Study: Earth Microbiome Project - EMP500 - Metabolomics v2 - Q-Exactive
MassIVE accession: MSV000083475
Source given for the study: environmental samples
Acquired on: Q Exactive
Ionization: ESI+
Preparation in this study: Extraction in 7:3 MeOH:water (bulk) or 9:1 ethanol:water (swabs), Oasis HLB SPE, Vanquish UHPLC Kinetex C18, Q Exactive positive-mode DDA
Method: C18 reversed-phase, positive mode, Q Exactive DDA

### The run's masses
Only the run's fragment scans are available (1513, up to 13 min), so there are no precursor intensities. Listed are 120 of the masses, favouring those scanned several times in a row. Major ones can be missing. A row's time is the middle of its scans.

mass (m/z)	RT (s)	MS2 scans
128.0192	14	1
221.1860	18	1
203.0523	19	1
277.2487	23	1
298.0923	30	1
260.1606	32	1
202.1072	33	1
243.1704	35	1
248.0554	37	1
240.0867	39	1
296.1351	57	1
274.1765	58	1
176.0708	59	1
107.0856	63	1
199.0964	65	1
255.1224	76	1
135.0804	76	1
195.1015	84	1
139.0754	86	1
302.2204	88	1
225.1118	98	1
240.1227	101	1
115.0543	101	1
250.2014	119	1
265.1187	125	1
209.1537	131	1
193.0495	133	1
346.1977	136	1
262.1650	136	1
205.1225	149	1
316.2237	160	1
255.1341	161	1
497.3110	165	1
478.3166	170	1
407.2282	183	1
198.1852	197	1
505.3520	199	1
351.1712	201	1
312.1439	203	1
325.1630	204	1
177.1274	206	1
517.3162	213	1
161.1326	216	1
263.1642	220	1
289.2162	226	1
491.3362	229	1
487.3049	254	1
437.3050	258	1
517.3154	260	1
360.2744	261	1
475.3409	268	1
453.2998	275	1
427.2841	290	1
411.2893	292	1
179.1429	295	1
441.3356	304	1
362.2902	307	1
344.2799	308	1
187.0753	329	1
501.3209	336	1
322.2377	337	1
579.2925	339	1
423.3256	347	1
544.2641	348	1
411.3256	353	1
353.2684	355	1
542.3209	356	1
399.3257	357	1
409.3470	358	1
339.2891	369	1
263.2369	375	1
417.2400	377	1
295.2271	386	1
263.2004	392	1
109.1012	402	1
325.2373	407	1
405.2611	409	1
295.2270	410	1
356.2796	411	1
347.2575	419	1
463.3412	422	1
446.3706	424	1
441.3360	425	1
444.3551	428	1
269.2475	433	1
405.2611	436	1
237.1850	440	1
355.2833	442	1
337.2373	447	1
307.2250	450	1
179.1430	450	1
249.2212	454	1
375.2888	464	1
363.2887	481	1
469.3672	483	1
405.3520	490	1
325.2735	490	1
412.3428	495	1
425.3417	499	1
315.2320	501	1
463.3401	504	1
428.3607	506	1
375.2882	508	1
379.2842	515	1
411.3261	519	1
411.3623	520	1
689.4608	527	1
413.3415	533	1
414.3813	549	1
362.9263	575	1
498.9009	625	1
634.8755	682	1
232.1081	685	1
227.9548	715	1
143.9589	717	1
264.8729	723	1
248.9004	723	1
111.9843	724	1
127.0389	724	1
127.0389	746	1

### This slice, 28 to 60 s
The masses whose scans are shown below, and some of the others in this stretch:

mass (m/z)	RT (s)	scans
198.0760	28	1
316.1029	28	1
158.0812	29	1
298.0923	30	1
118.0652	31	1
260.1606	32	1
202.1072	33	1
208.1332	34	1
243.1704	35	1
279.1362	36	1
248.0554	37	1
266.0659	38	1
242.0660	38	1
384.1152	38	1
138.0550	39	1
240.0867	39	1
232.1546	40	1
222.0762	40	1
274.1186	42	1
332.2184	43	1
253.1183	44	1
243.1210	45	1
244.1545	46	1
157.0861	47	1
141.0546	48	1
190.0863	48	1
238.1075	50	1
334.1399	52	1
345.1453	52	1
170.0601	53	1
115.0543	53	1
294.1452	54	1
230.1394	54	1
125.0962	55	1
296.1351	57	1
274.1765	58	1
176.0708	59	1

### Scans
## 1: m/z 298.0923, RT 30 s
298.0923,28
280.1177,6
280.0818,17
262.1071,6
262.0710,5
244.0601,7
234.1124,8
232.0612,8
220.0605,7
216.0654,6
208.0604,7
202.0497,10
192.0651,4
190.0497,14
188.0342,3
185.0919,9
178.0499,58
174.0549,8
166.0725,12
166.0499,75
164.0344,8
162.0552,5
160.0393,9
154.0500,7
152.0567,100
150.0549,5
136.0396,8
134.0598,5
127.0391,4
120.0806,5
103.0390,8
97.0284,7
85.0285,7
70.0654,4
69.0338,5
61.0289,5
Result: Ion formula probably C13H16NO7+. (p = 0.80).
Peak assignments:
  m/z 61.0289 C2H5O2+
  m/z 69.0338 C4H5O+
  m/z 70.0654 C4H8N+
  m/z 85.0285 C4H5O2+
  m/z 97.0284 C5H5O2+
  m/z 103.0390 C4H7O3+
  m/z 120.0806 C8H10N+
  m/z 134.0598 C8H8NO+
  m/z 136.0396 C7H6NO2+
  m/z 150.0549 C8H8NO2+
  m/z 154.0500 C7H8NO3+
  m/z 160.0393 C9H6NO2+
  m/z 162.0552 C9H8NO2+
  m/z 164.0344 C8H6NO3+
  m/z 166.0499 C8H8NO3+
  m/z 174.0549 C10H8NO2+
  m/z 178.0499 C9H8NO3+
  m/z 190.0497 C10H8NO3+
  m/z 202.0497 C11H8NO3+
  m/z 208.0604 C10H10NO4+
  m/z 216.0654 C12H10NO3+
  m/z 220.0605 C11H10NO4+
  m/z 232.0612 C12H10NO4+
  m/z 244.0601 C13H10NO4+
  m/z 262.0710 C13H12NO5+
  m/z 280.0818 C13H14NO6+
  m/z 298.0923 C13H16NO7+ (precursor)

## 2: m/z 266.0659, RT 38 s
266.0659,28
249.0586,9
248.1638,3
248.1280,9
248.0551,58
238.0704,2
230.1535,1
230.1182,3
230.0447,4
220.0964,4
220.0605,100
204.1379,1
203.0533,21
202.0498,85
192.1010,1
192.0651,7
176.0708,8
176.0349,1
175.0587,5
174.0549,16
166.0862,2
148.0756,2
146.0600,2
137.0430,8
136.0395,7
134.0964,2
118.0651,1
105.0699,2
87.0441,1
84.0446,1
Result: Likely formula C12H11NO6 ([M+H]+, ion C12H12NO6+). (p = 0.78).
Peak assignments:
  m/z 136.0395 C7H6NO2+
  m/z 174.0549 C10H8NO2+
  m/z 176.0708 C10H10NO2+
  m/z 192.0651 C10H10NO3+
  m/z 202.0498 C11H8NO3+
  m/z 220.0605 C11H10NO4+
  m/z 230.0447 C12H8NO4+
  m/z 248.0551 C12H10NO5+
  m/z 266.0659 C12H12NO6+ (precursor)

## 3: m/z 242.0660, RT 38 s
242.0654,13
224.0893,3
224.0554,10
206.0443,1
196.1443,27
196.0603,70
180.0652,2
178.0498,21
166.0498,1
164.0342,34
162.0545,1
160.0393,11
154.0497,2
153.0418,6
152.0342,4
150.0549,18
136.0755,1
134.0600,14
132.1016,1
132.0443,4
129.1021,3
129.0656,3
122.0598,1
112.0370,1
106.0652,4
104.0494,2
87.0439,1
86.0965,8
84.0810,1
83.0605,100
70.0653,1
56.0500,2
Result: Likely formula C10H11NO6 ([M+H]+, ion C10H12NO6+). (p = 0.99).
Ranked candidates for C10H11NO6 [M+H]+:
  O=C(O)c1ccc(O)c(NC(CO)C(=O)O)c1 (in silico): 0.15
  not listed: 0.85
Peak assignments:
  m/z 132.0443 C8H6NO+
  m/z 134.0600 C8H8NO+
  m/z 150.0549 C8H8NO2+
  m/z 152.0342 C7H6NO3+
  m/z 160.0393 C9H6NO2+
  m/z 164.0342 C8H6NO3+
  m/z 178.0498 C9H8NO3+
  m/z 196.0603 C9H10NO4+
  m/z 224.0554 C10H10NO5+
  m/z 242.0654 C10H12NO6+ (precursor)

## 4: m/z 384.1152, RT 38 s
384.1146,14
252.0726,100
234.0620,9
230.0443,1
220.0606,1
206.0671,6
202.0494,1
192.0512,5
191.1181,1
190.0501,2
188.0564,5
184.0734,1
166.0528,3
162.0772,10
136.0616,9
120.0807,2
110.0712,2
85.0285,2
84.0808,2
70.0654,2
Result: Level 2: S-N6-succinyladenosine | C14H17N5O8 | [M+H]+ | O=C(O)CC(Nc1ncnc2c1ncn2C1OC(CO)C(O)C1O)C(=O)O. Compound class: Purine nucleosides.
Peak assignments:
  m/z 85.0285 C4H5O2+
  m/z 136.0616 C5H6N5+ protonated adenine
  m/z 162.0772 C7H8N5+
  m/z 188.0564 C8H6N5O+
  m/z 206.0671 C8H8N5O2+
  m/z 234.0620 C9H8N5O3+
  m/z 252.0726 C9H10N5O4+ from *n1cnc2c(NC(CC(=O)O)C(=O)O)ncnc21
  m/z 384.1146 C14H18N5O8+ (precursor)

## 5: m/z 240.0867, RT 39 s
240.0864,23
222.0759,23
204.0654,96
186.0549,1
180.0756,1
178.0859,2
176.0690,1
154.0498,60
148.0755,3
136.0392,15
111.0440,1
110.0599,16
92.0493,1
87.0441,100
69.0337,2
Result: Likely formula C11H13NO5 ([M+H]+, ion C11H14NO5+). (p = 1.00). Likely class: Carboxylic acids and derivatives.
Ranked candidates for C11H13NO5 [M+H]+:
  O=C(O)CCCNc1cc(C(=O)O)ccc1O (in silico): 0.13
  Nc1ccc(C(=O)O)cc1OCCCC(=O)O (in silico): 0.04
  not listed: 0.83
Peak assignments:
  m/z 87.0441 C4H7O2+
  m/z 110.0599 C6H8NO+
  m/z 136.0392 C7H6NO2+
  m/z 154.0498 C7H8NO3+
  m/z 204.0654 C11H10NO3+
  m/z 222.0759 C11H12NO4+
  m/z 240.0864 C11H14NO5+ (precursor)

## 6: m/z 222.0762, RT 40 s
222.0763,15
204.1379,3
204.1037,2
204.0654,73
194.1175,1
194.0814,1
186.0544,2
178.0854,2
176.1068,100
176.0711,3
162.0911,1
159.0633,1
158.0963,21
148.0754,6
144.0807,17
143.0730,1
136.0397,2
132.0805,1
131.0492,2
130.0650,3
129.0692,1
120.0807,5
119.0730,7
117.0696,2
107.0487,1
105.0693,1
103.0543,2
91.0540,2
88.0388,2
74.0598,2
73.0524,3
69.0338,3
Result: Ion formula probably C11H12NO4+.

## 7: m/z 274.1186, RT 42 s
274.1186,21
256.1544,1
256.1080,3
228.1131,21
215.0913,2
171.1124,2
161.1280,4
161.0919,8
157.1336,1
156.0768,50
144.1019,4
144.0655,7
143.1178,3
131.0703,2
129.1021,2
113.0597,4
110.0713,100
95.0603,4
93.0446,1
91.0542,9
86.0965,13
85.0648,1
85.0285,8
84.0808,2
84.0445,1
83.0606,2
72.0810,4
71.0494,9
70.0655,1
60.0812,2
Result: [M+H]+ of C14H15N3O3; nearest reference O=C(Cc1ccccc1)NC(Cc1cnc[nH]1)C(=O)O, or a close isomer.
Peak assignments:
  m/z 83.0606 C4H7N2+
  m/z 91.0542 C7H7+
  m/z 93.0446 C5H5N2+
  m/z 95.0603 C5H7N2+
  m/z 110.0713 C5H8N3+
  m/z 156.0768 C6H10N3O2+
  m/z 228.1131 C13H14N3O+
  m/z 256.1080 C14H14N3O2+
  m/z 274.1186 C14H16N3O3+ (precursor)

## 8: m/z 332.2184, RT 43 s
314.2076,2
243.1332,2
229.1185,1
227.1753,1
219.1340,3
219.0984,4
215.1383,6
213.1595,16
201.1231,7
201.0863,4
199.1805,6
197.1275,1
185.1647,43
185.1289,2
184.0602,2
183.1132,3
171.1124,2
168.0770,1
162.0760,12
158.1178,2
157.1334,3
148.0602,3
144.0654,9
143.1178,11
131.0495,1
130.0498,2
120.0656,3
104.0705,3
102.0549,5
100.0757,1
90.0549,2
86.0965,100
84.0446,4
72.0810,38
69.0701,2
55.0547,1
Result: Likely formula C15H29N3O5 ([M+H]+, ion C15H30N3O5+). (p = 0.96).
Ranked candidates for C15H29N3O5 [M+H]+:
  Leu-Val-Thr, CC(C)CC(N)C(=O)NC(C(=O)NC(C(=O)O)C(C)O)C(C)C: 0.09
  Ile-Val-Thr, CCC(C)C(N)C(=O)NC(C(=O)NC(C(=O)O)C(C)O)C(C)C: 0.03
  not listed: 0.88
Peak assignments:
  m/z 72.0810 C4H10N+
  m/z 84.0446 C4H6NO+
  m/z 86.0965 C5H12N+
  m/z 102.0549 C4H8NO2+
  m/z 143.1178 C7H15N2O+
  m/z 144.0654 C6H10NO3+
  m/z 162.0760 C6H12NO4+
  m/z 185.1647 C10H21N2O+
  m/z 199.1805 C11H23N2O+
  m/z 201.1231 C9H17N2O3+
  m/z 213.1595 C11H21N2O2+
  m/z 215.1383 C10H19N2O3+
  m/z 219.0984 C8H15N2O5+

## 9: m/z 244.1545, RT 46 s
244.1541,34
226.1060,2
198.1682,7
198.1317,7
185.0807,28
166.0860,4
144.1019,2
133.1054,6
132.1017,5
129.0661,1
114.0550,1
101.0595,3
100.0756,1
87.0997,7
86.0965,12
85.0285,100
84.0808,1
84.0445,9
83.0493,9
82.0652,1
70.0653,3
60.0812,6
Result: acylcarnitine; CAR 5:1; C12H21NO4; [M+H]+.
Peak assignments:
  m/z 60.0812 C3H10N+
  m/z 83.0493 C5H7O+
  m/z 84.0445 C4H6NO+
  m/z 85.0285 C4H5O2+
  m/z 86.0965 C5H12N+
  m/z 132.1017 C6H14NO2+
  m/z 185.0807 C9H13O4+
  m/z 244.1541 C12H22NO4+ (precursor)

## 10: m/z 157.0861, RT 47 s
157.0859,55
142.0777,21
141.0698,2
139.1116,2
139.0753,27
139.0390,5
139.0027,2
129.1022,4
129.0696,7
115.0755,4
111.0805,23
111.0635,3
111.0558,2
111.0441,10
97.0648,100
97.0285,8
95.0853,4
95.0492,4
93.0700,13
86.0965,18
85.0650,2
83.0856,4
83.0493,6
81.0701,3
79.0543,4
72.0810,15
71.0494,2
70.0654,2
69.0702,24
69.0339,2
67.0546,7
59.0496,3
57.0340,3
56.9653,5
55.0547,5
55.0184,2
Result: The ion is best explained as C8H13O3+.
Peak assignments:
  m/z 55.0547 C4H7+
  m/z 67.0546 C5H7+
  m/z 69.0702 C5H9+
  m/z 79.0543 C6H7+
  m/z 83.0493 C5H7O+
  m/z 83.0856 C6H11+
  m/z 93.0700 C7H9+
  m/z 95.0853 C7H11+
  m/z 97.0285 C5H5O2+
  m/z 97.0648 C6H9O+
  m/z 111.0441 C6H7O2+
  m/z 111.0805 C7H11O+
  m/z 139.0753 C8H11O2+
  m/z 157.0859 C8H13O3+ (precursor)

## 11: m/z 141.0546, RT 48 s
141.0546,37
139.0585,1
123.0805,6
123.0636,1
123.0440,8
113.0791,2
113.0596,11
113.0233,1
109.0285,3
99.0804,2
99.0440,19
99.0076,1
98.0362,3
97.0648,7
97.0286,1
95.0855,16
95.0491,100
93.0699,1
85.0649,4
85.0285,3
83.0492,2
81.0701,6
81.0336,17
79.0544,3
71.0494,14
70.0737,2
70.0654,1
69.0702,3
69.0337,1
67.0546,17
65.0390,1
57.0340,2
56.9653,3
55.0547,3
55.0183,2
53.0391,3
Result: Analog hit: 2-(hydroxymethyl)benzoic acid | O=C(O)c1ccccc1CO | [M+H]+ | delta -12.0000 | -C. Ion C7H9O3+, neutral C7H8O3. Treat the relationship as a lead only.
Peak assignments:
  m/z 53.0391 C4H5+
  m/z 55.0183 C3H3O+
  m/z 55.0547 C4H7+
  m/z 57.0340 C3H5O+
  m/z 65.0390 C5H5+
  m/z 67.0546 C5H7+
  m/z 69.0337 C4H5O+
  m/z 69.0702 C5H9+
  m/z 71.0494 C4H7O+
  m/z 79.0544 C6H7+
  m/z 81.0336 C5H5O+
  m/z 83.0492 C5H7O+
  m/z 85.0285 C4H5O2+
  m/z 85.0649 C5H9O+
  m/z 95.0491 C6H7O+
  m/z 97.0286 C5H5O2+
  m/z 97.0648 C6H9O+
  m/z 99.0440 C5H7O2+
  m/z 109.0285 C6H5O2+
  m/z 113.0596 C6H9O2+
  m/z 123.0440 C7H7O2+
  m/z 141.0546 C7H9O3+ (precursor)

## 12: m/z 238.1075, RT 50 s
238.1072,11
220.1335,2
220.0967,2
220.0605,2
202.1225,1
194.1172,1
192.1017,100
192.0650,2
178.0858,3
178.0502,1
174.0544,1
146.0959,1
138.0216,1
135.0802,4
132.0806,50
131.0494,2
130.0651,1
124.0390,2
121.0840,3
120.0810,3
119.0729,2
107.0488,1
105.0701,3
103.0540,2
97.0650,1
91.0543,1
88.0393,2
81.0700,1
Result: Likely formula C12H15NO4 ([M+H]+, ion C12H16NO4+). (p = 0.97). Likely class: Carboxylic acids and derivatives.
Ranked candidates for C12H15NO4 [M+H]+:
  2-(2-carboxyethylamino)-3-phenylpropanoic acid, O=C(O)CCNC(Cc1ccccc1)C(=O)O (in silico): 0.22
  not listed: 0.78
Peak assignments:
  m/z 132.0806 C9H10N+
  m/z 135.0802 C9H11O+
  m/z 192.1017 C11H14NO2+
  m/z 238.1072 C12H16NO4+ (precursor)

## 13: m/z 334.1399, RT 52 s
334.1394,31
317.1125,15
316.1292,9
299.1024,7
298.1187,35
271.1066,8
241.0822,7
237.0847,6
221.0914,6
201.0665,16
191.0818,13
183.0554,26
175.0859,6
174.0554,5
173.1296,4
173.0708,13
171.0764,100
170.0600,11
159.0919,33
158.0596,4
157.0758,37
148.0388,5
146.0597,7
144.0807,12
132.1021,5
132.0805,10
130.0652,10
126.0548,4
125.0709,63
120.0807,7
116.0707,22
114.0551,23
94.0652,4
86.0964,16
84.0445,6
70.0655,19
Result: Likely formula C16H19N3O5 ([M+H]+, ion C16H20N3O5+). (p = 0.98). Likely class: Carboxylic acids and derivatives.
Ranked candidates for C16H19N3O5 [M+H]+:
  NC(CC1(O)C(=O)Nc2ccccc21)C(=O)N1CCCC1C(=O)O (in silico): 0.18
  not listed: 0.82
Peak assignments:
  m/z 70.0655 C4H8N+
  m/z 84.0445 C4H6NO+
  m/z 86.0964 C5H12N+
  m/z 114.0551 C5H8NO2+
  m/z 116.0707 C5H10NO2+
  m/z 120.0807 C8H10N+
  m/z 125.0709 C6H9N2O+
  m/z 126.0548 C6H8NO2+
  m/z 130.0652 C9H8N+
  m/z 132.0805 C9H10N+
  m/z 132.1021 C6H14NO2+
  m/z 144.0807 C10H10N+
  m/z 146.0597 C9H8NO+
  m/z 148.0388 C8H6NO2+
  m/z 157.0758 C10H9N2+
  m/z 158.0596 C10H8NO+
  m/z 159.0919 C10H11N2+
  m/z 170.0600 C11H8NO+
  m/z 171.0764 C7H11N2O3+
  m/z 173.0708 C10H9N2O+
  m/z 174.0554 C10H8NO2+
  m/z 175.0859 C10H11N2O+
  m/z 183.0554 C11H7N2O+
  m/z 191.0818 C10H11N2O2+
  m/z 201.0665 C11H9N2O2+
  m/z 221.0914 C11H13N2O3+
  m/z 241.0822 C10H13N2O5+
  m/z 298.1187 C16H16N3O3+
  m/z 299.1024 C16H15N2O4+
  m/z 316.1292 C16H18N3O4+
  m/z 317.1125 C16H17N2O5+
  m/z 334.1394 C16H20N3O5+ (precursor)

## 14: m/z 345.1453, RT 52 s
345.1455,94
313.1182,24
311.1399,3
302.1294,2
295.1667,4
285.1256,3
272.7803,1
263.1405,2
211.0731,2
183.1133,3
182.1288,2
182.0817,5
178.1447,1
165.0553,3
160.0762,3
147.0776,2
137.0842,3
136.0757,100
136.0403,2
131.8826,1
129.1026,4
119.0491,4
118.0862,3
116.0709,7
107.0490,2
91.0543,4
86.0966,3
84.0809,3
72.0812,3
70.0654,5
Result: Formula C18H20N2O5, ion [M+H]+. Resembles Tyr-Tyr (NC(Cc1ccc(O)cc1)C(=O)NC(Cc1ccc(O)cc1)C(=O)O) but not peak for peak; possibly an isomer. Compound class: Organic acids and derivatives / Carboxylic acids and derivatives.
Peak assignments:
  m/z 91.0543 C7H7+
  m/z 107.0490 C7H7O+
  m/z 119.0491 C8H7O+
  m/z 136.0757 C8H10NO+
  m/z 165.0553 C9H9O3+
  m/z 182.0817 C9H12NO3+
  m/z 345.1455 C18H21N2O5+ (precursor)

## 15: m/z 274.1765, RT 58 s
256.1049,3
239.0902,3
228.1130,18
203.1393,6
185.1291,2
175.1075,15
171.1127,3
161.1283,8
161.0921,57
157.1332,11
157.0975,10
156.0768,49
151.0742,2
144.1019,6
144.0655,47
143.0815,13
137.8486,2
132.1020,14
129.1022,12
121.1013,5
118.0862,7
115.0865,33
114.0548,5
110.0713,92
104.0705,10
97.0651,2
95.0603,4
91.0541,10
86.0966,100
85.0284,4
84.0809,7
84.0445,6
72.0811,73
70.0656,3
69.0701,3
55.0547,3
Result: Likely formula C12H23N3O4 ([M+H]+, ion C12H24N3O4+). (p = 0.93).
Peak assignments:
  m/z 72.0811 C4H10N+
  m/z 84.0445 C4H6NO+
  m/z 84.0809 C5H10N+
  m/z 85.0284 C4H5O2+
  m/z 86.0966 C5H12N+
  m/z 91.0541 C7H7+
  m/z 104.0705 C4H10NO2+
  m/z 110.0713 C5H8N3+
  m/z 114.0548 C5H8NO2+
  m/z 115.0865 C5H11N2O+
  m/z 118.0862 C5H12NO2+
  m/z 129.1022 C6H13N2O+
  m/z 132.1020 C6H14NO2+
  m/z 143.0815 C6H11N2O2+
  m/z 144.0655 C6H10NO3+
  m/z 144.1019 C7H14NO2+
  m/z 156.0768 C6H10N3O2+
  m/z 157.0975 C7H13N2O2+
  m/z 157.1332 C8H17N2O+
  m/z 161.0921 C6H13N2O3+
  m/z 175.1075 C7H15N2O3+
  m/z 203.1393 C9H19N2O3+

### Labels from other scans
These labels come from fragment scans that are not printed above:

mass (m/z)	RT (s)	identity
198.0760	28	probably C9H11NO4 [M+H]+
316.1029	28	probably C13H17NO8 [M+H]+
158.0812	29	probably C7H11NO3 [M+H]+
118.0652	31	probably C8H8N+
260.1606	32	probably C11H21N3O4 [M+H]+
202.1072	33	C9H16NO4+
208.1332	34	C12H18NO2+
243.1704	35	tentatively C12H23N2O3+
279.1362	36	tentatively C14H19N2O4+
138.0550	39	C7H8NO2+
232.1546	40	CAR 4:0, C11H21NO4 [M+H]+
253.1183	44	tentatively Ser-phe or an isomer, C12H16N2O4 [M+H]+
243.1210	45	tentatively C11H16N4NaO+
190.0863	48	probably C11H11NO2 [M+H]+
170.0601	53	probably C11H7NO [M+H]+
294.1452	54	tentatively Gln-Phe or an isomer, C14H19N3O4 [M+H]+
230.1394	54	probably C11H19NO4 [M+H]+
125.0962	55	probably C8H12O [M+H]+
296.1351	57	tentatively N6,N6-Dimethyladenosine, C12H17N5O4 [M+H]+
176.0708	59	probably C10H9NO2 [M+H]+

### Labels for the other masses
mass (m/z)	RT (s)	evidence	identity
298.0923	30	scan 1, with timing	probably [M+H-H2O]+ of the molecule that gives 316.1029 (C13H17NO8)
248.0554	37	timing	probably [M+H-H2O]+ of the molecule that gives 266.0659 (C12H11NO6)
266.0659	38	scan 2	probably C12H11NO6 [M+H]+
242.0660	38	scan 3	probably C10H11NO6 [M+H]+
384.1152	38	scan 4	putatively S-N6-succinyladenosine, C14H17N5O8 [M+H]+
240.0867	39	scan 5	probably C11H13NO5 [M+H]+
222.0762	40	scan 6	tentatively C11H12NO4+
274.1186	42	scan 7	tentatively O=C(Cc1ccccc1)NC(Cc1cnc[nH]1)C(=O)O or an isomer, C14H15N3O3 [M+H]+
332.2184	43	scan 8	probably C15H29N3O5 [M+H]+
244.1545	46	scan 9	CAR 5:1, C12H21NO4 [M+H]+
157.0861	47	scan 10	C8H13O3+
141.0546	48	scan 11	probably C7H8O3 [M+H]+
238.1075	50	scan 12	probably C12H15NO4 [M+H]+
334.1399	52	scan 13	probably C16H19N3O5 [M+H]+
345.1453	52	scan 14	tentatively Tyr-Tyr or an isomer, C18H20N2O5 [M+H]+
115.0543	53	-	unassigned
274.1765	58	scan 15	probably C12H23N3O4 [M+H]+

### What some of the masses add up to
- At 28 s, 2 masses probably come from one molecule, C13H17NO8: 316.1029 [M+H]+ and 298.0923 [M+H-H2O]+.
- At 38 s, 2 masses probably come from one molecule, C12H11NO6: 266.0659 [M+H]+ and 248.0554 [M+H-H2O]+.